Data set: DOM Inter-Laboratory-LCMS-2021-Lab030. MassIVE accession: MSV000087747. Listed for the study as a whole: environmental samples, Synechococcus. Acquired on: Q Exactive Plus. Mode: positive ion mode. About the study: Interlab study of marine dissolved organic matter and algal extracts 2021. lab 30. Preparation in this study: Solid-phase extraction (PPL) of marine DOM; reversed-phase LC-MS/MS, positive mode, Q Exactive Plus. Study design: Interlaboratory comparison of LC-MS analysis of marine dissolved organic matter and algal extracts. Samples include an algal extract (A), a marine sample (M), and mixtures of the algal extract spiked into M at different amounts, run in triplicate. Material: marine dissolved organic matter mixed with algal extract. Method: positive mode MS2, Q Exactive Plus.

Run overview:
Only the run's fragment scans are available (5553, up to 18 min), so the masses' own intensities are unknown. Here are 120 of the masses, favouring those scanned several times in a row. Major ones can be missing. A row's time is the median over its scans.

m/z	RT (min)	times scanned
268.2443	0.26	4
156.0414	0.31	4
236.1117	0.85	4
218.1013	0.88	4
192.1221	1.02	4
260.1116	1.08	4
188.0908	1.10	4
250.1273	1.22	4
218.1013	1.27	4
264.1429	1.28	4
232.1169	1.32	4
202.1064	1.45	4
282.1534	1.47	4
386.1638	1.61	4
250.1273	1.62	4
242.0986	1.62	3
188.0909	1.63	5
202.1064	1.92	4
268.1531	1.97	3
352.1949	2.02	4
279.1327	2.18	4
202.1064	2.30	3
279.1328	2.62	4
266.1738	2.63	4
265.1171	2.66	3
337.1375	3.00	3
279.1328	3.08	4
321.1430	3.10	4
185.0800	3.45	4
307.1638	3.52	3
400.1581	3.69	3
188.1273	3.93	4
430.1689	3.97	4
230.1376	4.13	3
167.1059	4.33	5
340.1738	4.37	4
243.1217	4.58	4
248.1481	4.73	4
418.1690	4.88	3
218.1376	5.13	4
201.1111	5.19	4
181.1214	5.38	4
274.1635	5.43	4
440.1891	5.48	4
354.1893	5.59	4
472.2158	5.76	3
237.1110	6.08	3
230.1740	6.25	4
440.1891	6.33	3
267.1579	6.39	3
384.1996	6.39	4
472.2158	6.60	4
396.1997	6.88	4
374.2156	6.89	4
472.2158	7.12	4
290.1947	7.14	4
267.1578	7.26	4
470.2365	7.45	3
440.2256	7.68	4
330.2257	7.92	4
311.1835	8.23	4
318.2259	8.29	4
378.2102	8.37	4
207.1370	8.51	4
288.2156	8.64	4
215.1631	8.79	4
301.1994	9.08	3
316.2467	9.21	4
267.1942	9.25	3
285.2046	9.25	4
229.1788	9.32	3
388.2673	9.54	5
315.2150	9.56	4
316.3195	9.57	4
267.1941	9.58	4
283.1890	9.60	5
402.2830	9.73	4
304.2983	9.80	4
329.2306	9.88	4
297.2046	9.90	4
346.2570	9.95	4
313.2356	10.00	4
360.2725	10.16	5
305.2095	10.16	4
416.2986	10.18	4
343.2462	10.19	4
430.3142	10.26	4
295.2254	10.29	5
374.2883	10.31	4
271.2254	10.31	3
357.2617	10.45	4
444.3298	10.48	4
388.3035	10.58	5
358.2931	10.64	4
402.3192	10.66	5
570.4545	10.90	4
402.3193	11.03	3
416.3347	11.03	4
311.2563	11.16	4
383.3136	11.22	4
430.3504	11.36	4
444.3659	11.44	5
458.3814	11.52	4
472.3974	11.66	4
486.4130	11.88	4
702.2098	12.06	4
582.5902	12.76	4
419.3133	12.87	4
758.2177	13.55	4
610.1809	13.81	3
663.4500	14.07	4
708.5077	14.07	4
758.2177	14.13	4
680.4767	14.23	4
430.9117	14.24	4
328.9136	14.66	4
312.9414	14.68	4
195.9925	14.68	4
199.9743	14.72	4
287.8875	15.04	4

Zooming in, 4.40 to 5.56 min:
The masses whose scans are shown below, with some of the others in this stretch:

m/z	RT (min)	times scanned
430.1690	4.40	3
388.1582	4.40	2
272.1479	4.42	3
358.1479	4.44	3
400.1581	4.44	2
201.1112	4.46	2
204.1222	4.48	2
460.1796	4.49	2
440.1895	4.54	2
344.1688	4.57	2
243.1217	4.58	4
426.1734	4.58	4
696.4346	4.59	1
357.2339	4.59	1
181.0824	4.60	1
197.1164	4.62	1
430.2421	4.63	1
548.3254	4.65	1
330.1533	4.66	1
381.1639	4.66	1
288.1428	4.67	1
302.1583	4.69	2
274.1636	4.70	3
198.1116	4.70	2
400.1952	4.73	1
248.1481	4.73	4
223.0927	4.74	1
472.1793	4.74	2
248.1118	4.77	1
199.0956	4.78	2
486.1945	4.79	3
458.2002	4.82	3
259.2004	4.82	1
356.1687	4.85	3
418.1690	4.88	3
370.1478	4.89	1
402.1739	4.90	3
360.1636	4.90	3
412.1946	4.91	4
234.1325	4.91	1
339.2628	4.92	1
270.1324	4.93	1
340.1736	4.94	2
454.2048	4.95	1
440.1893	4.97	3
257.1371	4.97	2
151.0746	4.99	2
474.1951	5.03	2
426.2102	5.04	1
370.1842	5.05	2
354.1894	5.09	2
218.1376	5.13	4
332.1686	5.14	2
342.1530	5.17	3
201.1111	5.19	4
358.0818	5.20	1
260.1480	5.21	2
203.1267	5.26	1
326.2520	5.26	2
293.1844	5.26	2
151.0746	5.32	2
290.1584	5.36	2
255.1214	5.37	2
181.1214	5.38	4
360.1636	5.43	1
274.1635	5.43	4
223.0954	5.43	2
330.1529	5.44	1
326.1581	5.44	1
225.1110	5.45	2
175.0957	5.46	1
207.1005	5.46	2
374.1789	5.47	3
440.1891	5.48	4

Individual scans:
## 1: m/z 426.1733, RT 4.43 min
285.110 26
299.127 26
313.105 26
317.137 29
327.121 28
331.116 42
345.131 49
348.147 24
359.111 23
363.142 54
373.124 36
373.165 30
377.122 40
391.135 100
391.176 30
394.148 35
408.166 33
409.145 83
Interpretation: No confident match or formula.

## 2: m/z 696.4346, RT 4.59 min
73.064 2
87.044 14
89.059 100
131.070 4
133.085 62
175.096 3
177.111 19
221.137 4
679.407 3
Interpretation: Likely HO-PEG15-OH, OCCOCCOCCOCCOCCOCCOCCOCCOCCOCCOCCOCCOCCOCCOCCO (C30H62O16, [M+NH4]+). Class: Organooxygen compounds.
Fragment ions:
  177.111: C8H17O4+
  133.085: C6H13O3+
  131.070: C6H11O3+
  89.059: C4H9O2+
  87.044: C4H7O2+
Ranked candidates for C30H62O16 [M+NH4]+:
  HO-PEG15-OH, OCCOCCOCCOCCOCCOCCOCCOCCOCCOCCOCCOCCOCCOCCOCCO, p=0.89
  something else, p=0.11

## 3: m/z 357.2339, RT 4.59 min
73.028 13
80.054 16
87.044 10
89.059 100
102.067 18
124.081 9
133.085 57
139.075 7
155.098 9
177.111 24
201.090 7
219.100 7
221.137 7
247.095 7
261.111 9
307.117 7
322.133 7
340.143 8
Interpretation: Low-mass fragments fit 139.075 C8H11O2+, 133.085 C6H13O3+, 89.059 C4H9O2+, 87.044 C4H7O2+, 73.028 C3H5O2+. Often a marker: 133.085 (polyethylene glycol unit), 89.059 (polyethylene glycol unit); isomers are possible.

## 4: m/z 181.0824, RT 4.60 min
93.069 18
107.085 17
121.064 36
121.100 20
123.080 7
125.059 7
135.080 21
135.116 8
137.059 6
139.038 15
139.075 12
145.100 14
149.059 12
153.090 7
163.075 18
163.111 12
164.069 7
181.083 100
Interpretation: Best ion formula, uncertain: C8H14NaO3+.

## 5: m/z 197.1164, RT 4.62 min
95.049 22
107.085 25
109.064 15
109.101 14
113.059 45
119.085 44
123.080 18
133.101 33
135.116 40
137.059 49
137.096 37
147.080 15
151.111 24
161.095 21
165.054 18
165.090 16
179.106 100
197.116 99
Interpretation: [M+H]+ of C11H16O3; best candidate, uncertain: Loliolide, CC1(C)CC(O)CC2(C)OC(=O)C=C12.
Fragment ions:
  197.116: C11H17O3+ precursor
  179.106: C11H15O2+ loss of H2O
  165.090: C10H13O2+ loss of CH4O
  161.095: C11H13O+ loss of 2 H2O
  151.111: C10H15O+ loss of CH2O2
  147.080: C10H11O+
  137.096: C9H13O+ loss of C2H4O2
  137.059: C8H9O2+ loss of C3H8O
  135.116: C10H15+ loss of CH2O3
  133.101: C10H13+ loss of CH2O2 + H2O
  123.080: C8H11O+ loss of C3H6O2
  119.085: C9H11+ loss of C2H6O3
  113.059: C6H9O2+ loss of C5H8O
  109.101: C8H13+ loss of C3H4O3
  109.064: C7H9O+ loss of C4H8O2
  107.085: C8H11+ loss of C3H6O3
  95.049: C6H7O+
Ranked candidates for C11H16O3 [M+H]+:
  Loliolide, CC1(C)CC(O)CC2(C)OC(=O)C=C12, p=0.60
  something else, p=0.40

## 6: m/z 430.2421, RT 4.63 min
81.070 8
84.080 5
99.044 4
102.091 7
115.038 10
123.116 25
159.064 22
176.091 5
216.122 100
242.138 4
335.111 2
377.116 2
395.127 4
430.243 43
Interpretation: [M+H]+ of C21H35NO8; a weak lead is COC(=O)CCC(=O)OCCN1C(C)(C)CC(OC(=O)CCC(=O)OC)CC1(C)C or something close to it. Class: Carboxylic acids and derivatives.
Fragment ions:
  430.243: C21H36NO8+ precursor
  242.138: C12H20NO4+
  216.122: C10H18NO4+
  176.091: C7H14NO4+
  159.064: C7H11O4+
  123.116: C9H15+
  115.038: C5H7O3+
  102.091: C5H12NO+
  84.080: C5H10N+
  81.070: C6H9+
Ranked candidates for C21H35NO8 [M+H]+:
  COC(=O)CCC(=O)OCCN1C(C)(C)CC(OC(=O)CCC(=O)OC)CC1(C)C, p=0.27
  CC1(C)CC(OC(=O)CCCC(=O)O)CC(C)(C)N1CCOC(=O)CCCC(=O)O (in silico), p=0.03
  something else, p=0.70

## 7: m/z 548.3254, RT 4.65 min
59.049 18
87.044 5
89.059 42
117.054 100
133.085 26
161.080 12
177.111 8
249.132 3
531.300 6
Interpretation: Likely COC(=O)COCCOCCOCCOCCOCCOCCOCCOCCOCCOCCO (C23H46O13, [M+NH4]+). Class: Carboxylic acids and derivatives.
Fragment ions:
  531.300: C23H47O13+ loss of NH3
  177.111: C8H17O4+
  161.080: C7H13O4+
  133.085: C6H13O3+
  117.054: C5H9O3+
  89.059: C4H9O2+
  87.044: C4H7O2+
  59.049: C3H7O+
Ranked candidates for C23H46O13 [M+NH4]+:
  COC(=O)COCCOCCOCCOCCOCCOCCOCCOCCOCCOCCO, p=0.73
  O=C(O)CCOCCOCCOCCOCCOCCOCCOCCOCCOCCOCCO, p=0.04
  something else, p=0.23

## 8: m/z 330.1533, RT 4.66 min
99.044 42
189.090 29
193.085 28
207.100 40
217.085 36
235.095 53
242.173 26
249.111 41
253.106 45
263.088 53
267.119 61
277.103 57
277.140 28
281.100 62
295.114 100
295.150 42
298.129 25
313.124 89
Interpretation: Ion formula C15H24NO7+; adduct and structure open.
Fragment ions:
  281.100: C14H17O6+
  253.106: C13H17O5+ loss of C2H7NO2
  249.111: C14H17O4+
  242.173: C13H24NO3+ loss of C2O4
  235.095: C13H15O4+
  217.085: C13H13O3+
  207.100: C12H15O3+
  193.085: C11H13O3+
  189.090: C12H13O2+
  99.044: C5H7O2+

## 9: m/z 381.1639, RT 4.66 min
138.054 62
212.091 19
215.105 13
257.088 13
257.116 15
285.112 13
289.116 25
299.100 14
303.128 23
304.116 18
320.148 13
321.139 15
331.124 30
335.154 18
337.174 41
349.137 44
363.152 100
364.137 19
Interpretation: Losses from the precursor: NH3 to 364.137, CH4O to 349.137, CO2 to 337.174. Low-mass fragments fit 138.054 C7H8NO2+.

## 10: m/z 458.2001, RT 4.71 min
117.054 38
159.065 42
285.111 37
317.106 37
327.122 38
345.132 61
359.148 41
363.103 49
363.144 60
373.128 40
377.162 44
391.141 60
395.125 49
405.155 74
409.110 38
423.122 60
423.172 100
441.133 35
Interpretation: Ion formula C21H32NO10+; adduct and structure open. This scan alone may not settle the call.

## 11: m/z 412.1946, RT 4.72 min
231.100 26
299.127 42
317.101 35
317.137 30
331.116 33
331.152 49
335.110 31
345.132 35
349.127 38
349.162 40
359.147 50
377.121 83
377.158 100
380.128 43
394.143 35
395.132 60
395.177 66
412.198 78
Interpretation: Losses from the precursor: H2O + NH3 to 377.158.

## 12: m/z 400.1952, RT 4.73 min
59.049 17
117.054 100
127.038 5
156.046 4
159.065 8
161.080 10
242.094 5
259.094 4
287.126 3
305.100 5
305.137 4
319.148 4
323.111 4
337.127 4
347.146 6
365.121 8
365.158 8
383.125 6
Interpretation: Ion C19H30NO8+, likely [M+NH4]+ of C19H26O8; structure open. This scan alone may not settle the call.
Fragment ions:
  365.158: C19H25O7+ loss of H2O + NH3
  347.146: C19H23O6+ loss of 2 H2O + NH3
  337.127: C17H21O7+
  305.137: C17H21O5+
  305.100: C16H17O6+
  161.080: C7H13O4+
  159.065: C7H11O4+
  127.038: C6H7O3+
  117.054: C5H9O3+
  59.049: C3H7O+

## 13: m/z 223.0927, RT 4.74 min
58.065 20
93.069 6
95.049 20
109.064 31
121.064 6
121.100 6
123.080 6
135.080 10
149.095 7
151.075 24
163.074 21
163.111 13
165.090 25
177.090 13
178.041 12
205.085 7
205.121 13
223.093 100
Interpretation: Ion C10H16NaO4+, likely [M+Na]+ of C10H16O4; structure open.
Fragment ions:
  223.093: C10H16NaO4+ precursor
  165.090: C10H13O2+
  163.074: C10H11O2+
  151.075: C9H11O2+
  149.095: C10H13O+
  135.080: C9H11O+
  123.080: C8H11O+
  121.100: C9H13+
  121.064: C8H9O+
  109.064: C7H9O+
  95.049: C6H7O+
  93.069: C7H9+

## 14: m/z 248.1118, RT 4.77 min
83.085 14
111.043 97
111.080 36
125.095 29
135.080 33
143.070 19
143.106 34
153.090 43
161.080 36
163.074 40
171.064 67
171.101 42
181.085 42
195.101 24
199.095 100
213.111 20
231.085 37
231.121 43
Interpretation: Ion C10H18NO6+, likely [M+NH4]+ of C10H14O6; structure open.
Fragment ions:
  231.085: C10H15O6+ loss of NH3
  171.101: C9H15O3+ loss of CH3NO3
  171.064: C8H11O4+ loss of C2H7NO2
  161.080: C7H13O4+ loss of C3H5NO2
  153.090: C9H13O2+ loss of CH5NO4
  143.106: C8H15O2+
  143.070: C7H11O3+
  135.080: C9H11O+
  125.095: C8H13O+
  111.080: C7H11O+
  111.043: C6H7O2+
  83.085: C6H11+

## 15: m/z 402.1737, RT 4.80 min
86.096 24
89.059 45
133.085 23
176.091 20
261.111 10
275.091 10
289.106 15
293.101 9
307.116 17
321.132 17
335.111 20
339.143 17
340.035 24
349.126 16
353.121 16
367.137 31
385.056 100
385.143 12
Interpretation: Ion formula C18H28NO9+; adduct and structure open.
Fragment ions:
  367.137: C18H23O8+ loss of H2O + NH3
  353.121: C17H21O8+
  349.126: C18H21O7+ loss of 2 H2O + NH3
  339.143: C17H23O7+ loss of CH5NO2
  335.111: C17H19O7+
  321.132: C17H21O6+
  307.116: C16H19O6+
  293.101: C15H17O6+
  289.106: C16H17O5+
  275.091: C15H15O5+
  261.111: C15H17O4+
  176.091: C7H14NO4+
  133.085: C6H13O3+
  89.059: C4H9O2+

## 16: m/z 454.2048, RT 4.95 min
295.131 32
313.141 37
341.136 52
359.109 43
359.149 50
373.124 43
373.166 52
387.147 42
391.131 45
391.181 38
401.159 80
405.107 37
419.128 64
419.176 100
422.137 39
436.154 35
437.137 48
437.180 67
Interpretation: Best ion formula, uncertain: C22H32NO9+. Another ion of the same compound would help confirm this.

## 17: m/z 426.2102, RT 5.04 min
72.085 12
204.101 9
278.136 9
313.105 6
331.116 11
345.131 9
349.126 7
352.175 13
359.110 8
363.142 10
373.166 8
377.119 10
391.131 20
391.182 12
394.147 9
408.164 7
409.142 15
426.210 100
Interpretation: Best ion formula, uncertain: C21H32NO8+.

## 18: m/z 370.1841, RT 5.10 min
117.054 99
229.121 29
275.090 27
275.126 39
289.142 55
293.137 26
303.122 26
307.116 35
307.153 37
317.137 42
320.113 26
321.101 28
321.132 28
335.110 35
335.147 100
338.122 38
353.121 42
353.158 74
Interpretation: Losses from the precursor: NH3 to 353.158, H2O + NH3 to 335.147. Tentative formulas, best first: C18H28NO7+ 0.89. If right, neutral C18H24O7, [M+NH4]+. If C18H28NO7+: peaks explained: 353.158 C18H25O7+, 335.147 C18H23O6+, 321.132 C17H21O6+, 317.137 C18H21O5+, 307.153 C17H23O5+, 307.116 C16H19O6+, 303.122 C17H19O5+, 293.137 C16H21O5+, 289.142 C17H21O4+, 275.126 C16H19O4+, 275.090 C15H15O5+, 229.121 C15H17O2+, 117.054 C5H9O3+.

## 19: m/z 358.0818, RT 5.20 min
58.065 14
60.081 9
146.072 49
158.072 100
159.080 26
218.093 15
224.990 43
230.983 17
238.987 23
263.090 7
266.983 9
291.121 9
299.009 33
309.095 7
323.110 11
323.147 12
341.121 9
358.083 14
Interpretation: Likely calcium adduct ion: CaC10H24NO8S+.

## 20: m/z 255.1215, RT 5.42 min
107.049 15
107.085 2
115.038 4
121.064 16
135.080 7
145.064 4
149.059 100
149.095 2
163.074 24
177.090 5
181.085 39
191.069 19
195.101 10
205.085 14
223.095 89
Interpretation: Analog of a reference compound (COC(=O)CC(CC(=O)OC)c1ccc(OC)c(OC)c1); mass difference -42.0106, -C2H2O. 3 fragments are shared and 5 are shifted. So [M+H]+ of C13H18O5. The link is tentative.
Fragment ions:
  223.095: C12H15O4+ loss of CH4O
  205.085: C12H13O3+
  195.101: C11H15O3+ loss of C2H4O2
  191.069: C11H11O3+
  181.085: C10H13O3+ loss of C3H6O2
  177.090: C11H13O2+ loss of C2H6O3
  163.074: C10H11O2+ loss of C3H8O3
  149.059: C9H9O2+
  135.080: C9H11O+
  121.064: C8H9O+

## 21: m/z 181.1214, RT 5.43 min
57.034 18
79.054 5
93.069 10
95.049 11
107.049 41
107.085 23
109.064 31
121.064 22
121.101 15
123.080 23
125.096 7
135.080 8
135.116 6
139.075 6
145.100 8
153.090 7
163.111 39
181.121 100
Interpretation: Ion C11H17O2+, likely [M+H]+ of C11H16O2; structure open.
Fragment ions:
  181.121: C11H17O2+ precursor
  163.111: C11H15O+ loss of H2O
  153.090: C9H13O2+ loss of C2H4
  145.100: C11H13+ loss of 2 H2O
  139.075: C8H11O2+ loss of C3H6
  135.116: C10H15+ loss of CH2O2
  135.080: C9H11O+ loss of C2H6O
  125.096: C8H13O+ loss of C3H4O
  123.080: C8H11O+ loss of C3H6O
  121.101: C9H13+ loss of C2H4O2
  121.064: C8H9O+ loss of C3H8O
  109.064: C7H9O+ loss of C4H8O
  107.085: C8H11+ loss of C3H6O2
  107.049: C7H7O+ loss of C4H10O
  95.049: C6H7O+ loss of C5H10O
  93.069: C7H9+ loss of C4H8O2
  79.054: C6H7+
  57.034: C3H5O+

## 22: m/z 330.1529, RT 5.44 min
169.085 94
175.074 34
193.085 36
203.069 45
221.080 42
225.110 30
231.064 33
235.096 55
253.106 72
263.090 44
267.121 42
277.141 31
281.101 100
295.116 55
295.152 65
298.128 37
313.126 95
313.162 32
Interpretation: Ion formula C15H24NO7+; adduct and structure open.
Fragment ions:
  313.126: C15H21O7+ loss of NH3
  295.116: C15H19O6+ loss of H2O + NH3
  281.101: C14H17O6+
  267.121: C14H19O5+ loss of CH5NO2
  263.090: C14H15O5+
  253.106: C13H17O5+ loss of C2H7NO2
  235.096: C13H15O4+
  231.064: C13H11O4+
  225.110: C12H17O4+
  221.080: C12H13O4+
  203.069: C12H11O3+
  193.085: C11H13O3+
  175.074: C11H11O2+
  169.085: C9H13O3+

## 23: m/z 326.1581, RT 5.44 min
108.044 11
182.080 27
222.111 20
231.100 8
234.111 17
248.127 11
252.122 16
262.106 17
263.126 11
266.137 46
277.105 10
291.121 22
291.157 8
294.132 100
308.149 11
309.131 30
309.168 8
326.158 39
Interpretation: Ion formula C16H24NO6+; adduct and structure open.
Fragment ions:
  326.158: C16H24NO6+ precursor
  309.131: C16H21O6+ loss of NH3
  294.132: C15H20NO5+ loss of CH4O
  291.121: C16H19O5+ loss of H2O + NH3
  277.105: C15H17O5+
  266.137: C14H20NO4+ loss of C2H4O2
  263.126: C15H19O4+ loss of CH5NO2
  262.106: C14H16NO4+
  252.122: C13H18NO4+ loss of C3H6O2
  248.127: C14H18NO3+ loss of C2H6O3
  234.111: C13H16NO3+ loss of C3H8O3
  231.100: C14H15O3+
  222.111: C12H16NO3+
  182.080: C9H12NO3+
  108.044: C6H6NO+

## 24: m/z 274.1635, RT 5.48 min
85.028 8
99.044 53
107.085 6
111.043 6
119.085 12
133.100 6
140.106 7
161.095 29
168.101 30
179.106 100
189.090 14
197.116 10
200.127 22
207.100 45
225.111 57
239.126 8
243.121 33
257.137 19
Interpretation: Ion formula C13H24NO5+; adduct and structure open.
Fragment ions:
  257.137: C13H21O5+ loss of NH3
  243.121: C12H19O5+ loss of CH5N
  239.126: C13H19O4+ loss of H2O + NH3
  225.111: C12H17O4+
  207.100: C12H15O3+
  200.127: C10H18NO3+ loss of C3H6O2
  197.116: C11H17O3+ loss of C2H7NO2
  189.090: C12H13O2+
  179.106: C11H15O2+
  168.101: C9H14NO2+
  161.095: C11H13O+
  133.100: C10H13+
  119.085: C9H11+
  111.043: C6H7O2+
  107.085: C8H11+
  99.044: C5H7O2+
  85.028: C4H5O2+

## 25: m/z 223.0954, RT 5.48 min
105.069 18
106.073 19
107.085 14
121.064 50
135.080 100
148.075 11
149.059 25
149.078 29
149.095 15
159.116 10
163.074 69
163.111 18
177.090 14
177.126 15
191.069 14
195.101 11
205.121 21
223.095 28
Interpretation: Ion formula C12H15O4+; adduct and structure open.
Fragment ions:
  223.095: C12H15O4+ precursor
  195.101: C11H15O3+ loss of CO
  191.069: C11H11O3+ loss of CH4O
  177.090: C11H13O2+ loss of CH2O2
  163.074: C10H11O2+ loss of C2H4O2
  149.095: C10H13O+ loss of C2H2O3
  149.059: C9H9O2+ loss of C3H6O2
  135.080: C9H11O+ loss of C3H4O3
  121.064: C8H9O+
  107.085: C8H11+
  105.069: C8H9+

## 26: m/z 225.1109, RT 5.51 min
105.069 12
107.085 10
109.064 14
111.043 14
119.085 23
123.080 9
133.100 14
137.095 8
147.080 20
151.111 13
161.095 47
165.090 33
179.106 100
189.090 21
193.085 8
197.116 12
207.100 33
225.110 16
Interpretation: Ion formula C12H17O4+; adduct and structure open.
Fragment ions:
  225.110: C12H17O4+ precursor
  207.100: C12H15O3+ loss of H2O
  197.116: C11H17O3+ loss of CO
  193.085: C11H13O3+ loss of CH4O
  189.090: C12H13O2+ loss of 2 H2O
  179.106: C11H15O2+ loss of CH2O2
  165.090: C10H13O2+ loss of C2H4O2
  161.095: C11H13O+ loss of CH2O2 + H2O
  151.111: C10H15O+ loss of C2H2O3
  147.080: C10H11O+ loss of C2H6O3
  137.095: C9H13O+ loss of C3H4O3
  133.100: C10H13+ loss of C2H4O4
  123.080: C8H11O+
  119.085: C9H11+
  111.043: C6H7O2+
  109.064: C7H9O+
  107.085: C8H11+
  105.069: C8H9+

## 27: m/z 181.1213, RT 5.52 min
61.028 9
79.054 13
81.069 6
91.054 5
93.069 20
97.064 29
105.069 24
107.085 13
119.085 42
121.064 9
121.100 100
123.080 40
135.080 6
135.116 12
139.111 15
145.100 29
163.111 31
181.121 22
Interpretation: Ion formula C11H17O2+; adduct and structure open. May be an in-source fragment.
Fragment ions:
  181.121: C11H17O2+ precursor
  163.111: C11H15O+ loss of H2O
  145.100: C11H13+ loss of 2 H2O
  139.111: C9H15O+ loss of C2H2O
  135.116: C10H15+ loss of CH2O2
  135.080: C9H11O+ loss of C2H6O
  123.080: C8H11O+ loss of C3H6O
  121.100: C9H13+ loss of C2H4O2
  121.064: C8H9O+ loss of C3H8O
  119.085: C9H11+ loss of C2H6O2
  107.085: C8H11+ loss of C3H6O2
  105.069: C8H9+ loss of C3H8O2
  97.064: C6H9O+ loss of C5H8O
  93.069: C7H9+ loss of C4H8O2
  91.054: C7H7+ loss of C4H10O2
  81.069: C6H9+
  79.054: C6H7+
  61.028: C2H5O2+

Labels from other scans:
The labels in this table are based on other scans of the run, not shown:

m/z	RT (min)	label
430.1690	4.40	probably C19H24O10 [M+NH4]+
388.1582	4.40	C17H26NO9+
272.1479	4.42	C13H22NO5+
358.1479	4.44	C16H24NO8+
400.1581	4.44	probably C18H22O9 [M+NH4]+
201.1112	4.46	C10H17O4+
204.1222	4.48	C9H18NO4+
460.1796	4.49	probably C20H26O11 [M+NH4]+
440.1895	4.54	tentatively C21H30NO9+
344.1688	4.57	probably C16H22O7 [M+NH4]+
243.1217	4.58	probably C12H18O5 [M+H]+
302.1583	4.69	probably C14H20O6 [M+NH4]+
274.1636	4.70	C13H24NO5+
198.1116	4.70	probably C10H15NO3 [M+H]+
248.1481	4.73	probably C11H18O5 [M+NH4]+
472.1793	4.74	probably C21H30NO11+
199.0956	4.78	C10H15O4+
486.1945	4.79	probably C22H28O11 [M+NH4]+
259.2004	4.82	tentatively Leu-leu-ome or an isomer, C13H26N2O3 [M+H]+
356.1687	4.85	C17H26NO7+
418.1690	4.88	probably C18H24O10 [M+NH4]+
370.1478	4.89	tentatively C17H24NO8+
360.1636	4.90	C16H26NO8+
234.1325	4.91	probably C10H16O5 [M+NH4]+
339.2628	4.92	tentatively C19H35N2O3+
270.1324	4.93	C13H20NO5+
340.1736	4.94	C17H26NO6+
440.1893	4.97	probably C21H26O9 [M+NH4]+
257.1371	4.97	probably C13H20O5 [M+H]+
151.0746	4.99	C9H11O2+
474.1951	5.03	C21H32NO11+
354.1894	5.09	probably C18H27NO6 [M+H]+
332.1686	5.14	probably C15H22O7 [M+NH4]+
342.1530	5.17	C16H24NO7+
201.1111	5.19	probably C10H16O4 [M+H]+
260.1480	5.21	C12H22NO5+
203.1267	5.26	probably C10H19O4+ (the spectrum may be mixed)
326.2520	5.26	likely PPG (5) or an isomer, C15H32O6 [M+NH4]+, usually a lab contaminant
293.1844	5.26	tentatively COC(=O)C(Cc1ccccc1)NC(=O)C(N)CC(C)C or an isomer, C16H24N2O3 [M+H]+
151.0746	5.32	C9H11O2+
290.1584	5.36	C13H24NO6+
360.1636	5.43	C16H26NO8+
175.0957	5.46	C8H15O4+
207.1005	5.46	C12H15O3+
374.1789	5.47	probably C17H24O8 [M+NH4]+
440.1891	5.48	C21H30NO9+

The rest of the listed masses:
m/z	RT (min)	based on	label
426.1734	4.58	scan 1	not assigned
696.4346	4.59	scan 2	likely HO-PEG15-OH, C30H62O16 [M+NH4]+, usually a lab contaminant
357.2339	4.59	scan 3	not assigned
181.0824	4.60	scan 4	tentatively C8H14NaO3+
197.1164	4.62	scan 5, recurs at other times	tentatively Loliolide, C11H16O3 [M+H]+ (perhaps background, or a peak's tail)
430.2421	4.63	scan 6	tentatively COC(=O)CCC(=O)OCCN1C(C)(C)CC(OC(=O)CCC(=O)OC)CC1(C)C or an isomer, C21H35NO8 [M+H]+, usually a lab contaminant
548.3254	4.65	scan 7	likely COC(=O)COCCOCCOCCOCCOCCOCCOCCOCCOCCOCCO, C23H46O13 [M+NH4]+, usually a lab contaminant
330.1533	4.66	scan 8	C15H24NO7+
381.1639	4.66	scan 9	not assigned
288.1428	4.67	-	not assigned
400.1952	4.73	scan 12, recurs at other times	probably C19H26O8 [M+NH4]+ (perhaps background, or a peak's tail)
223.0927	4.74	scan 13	probably C10H16O4 [M+Na]+
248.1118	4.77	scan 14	probably C10H14O6 [M+NH4]+
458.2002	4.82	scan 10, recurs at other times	probably C21H32NO10+ (perhaps background, or a peak's tail)
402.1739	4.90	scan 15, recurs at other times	C18H28NO9+ (perhaps background, or a peak's tail)
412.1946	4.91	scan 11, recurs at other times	not assigned (perhaps background, or a peak's tail)
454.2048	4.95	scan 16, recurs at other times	tentatively C22H32NO9+ (perhaps background, or a peak's tail)
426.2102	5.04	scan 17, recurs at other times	tentatively C21H32NO8+ (perhaps background, or a peak's tail)
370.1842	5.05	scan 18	not assigned
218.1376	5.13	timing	probably [M+NH4]+ of the molecule that gives 201.1111 (C10H16O4)
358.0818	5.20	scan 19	probably a calcium adduct ion
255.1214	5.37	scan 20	probably C13H18O5 [M+H]+
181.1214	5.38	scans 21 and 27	probably C11H16O2 [M+H]+
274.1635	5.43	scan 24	C13H24NO5+
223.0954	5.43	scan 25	C12H15O4+
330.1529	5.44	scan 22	C15H24NO7+
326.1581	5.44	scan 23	C16H24NO6+
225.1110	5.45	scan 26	C12H17O4+

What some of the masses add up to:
- At 5.19 min, 2 masses probably come from one molecule, C10H16O4: 201.1111 [M+H]+ and 218.1376 [M+NH4]+.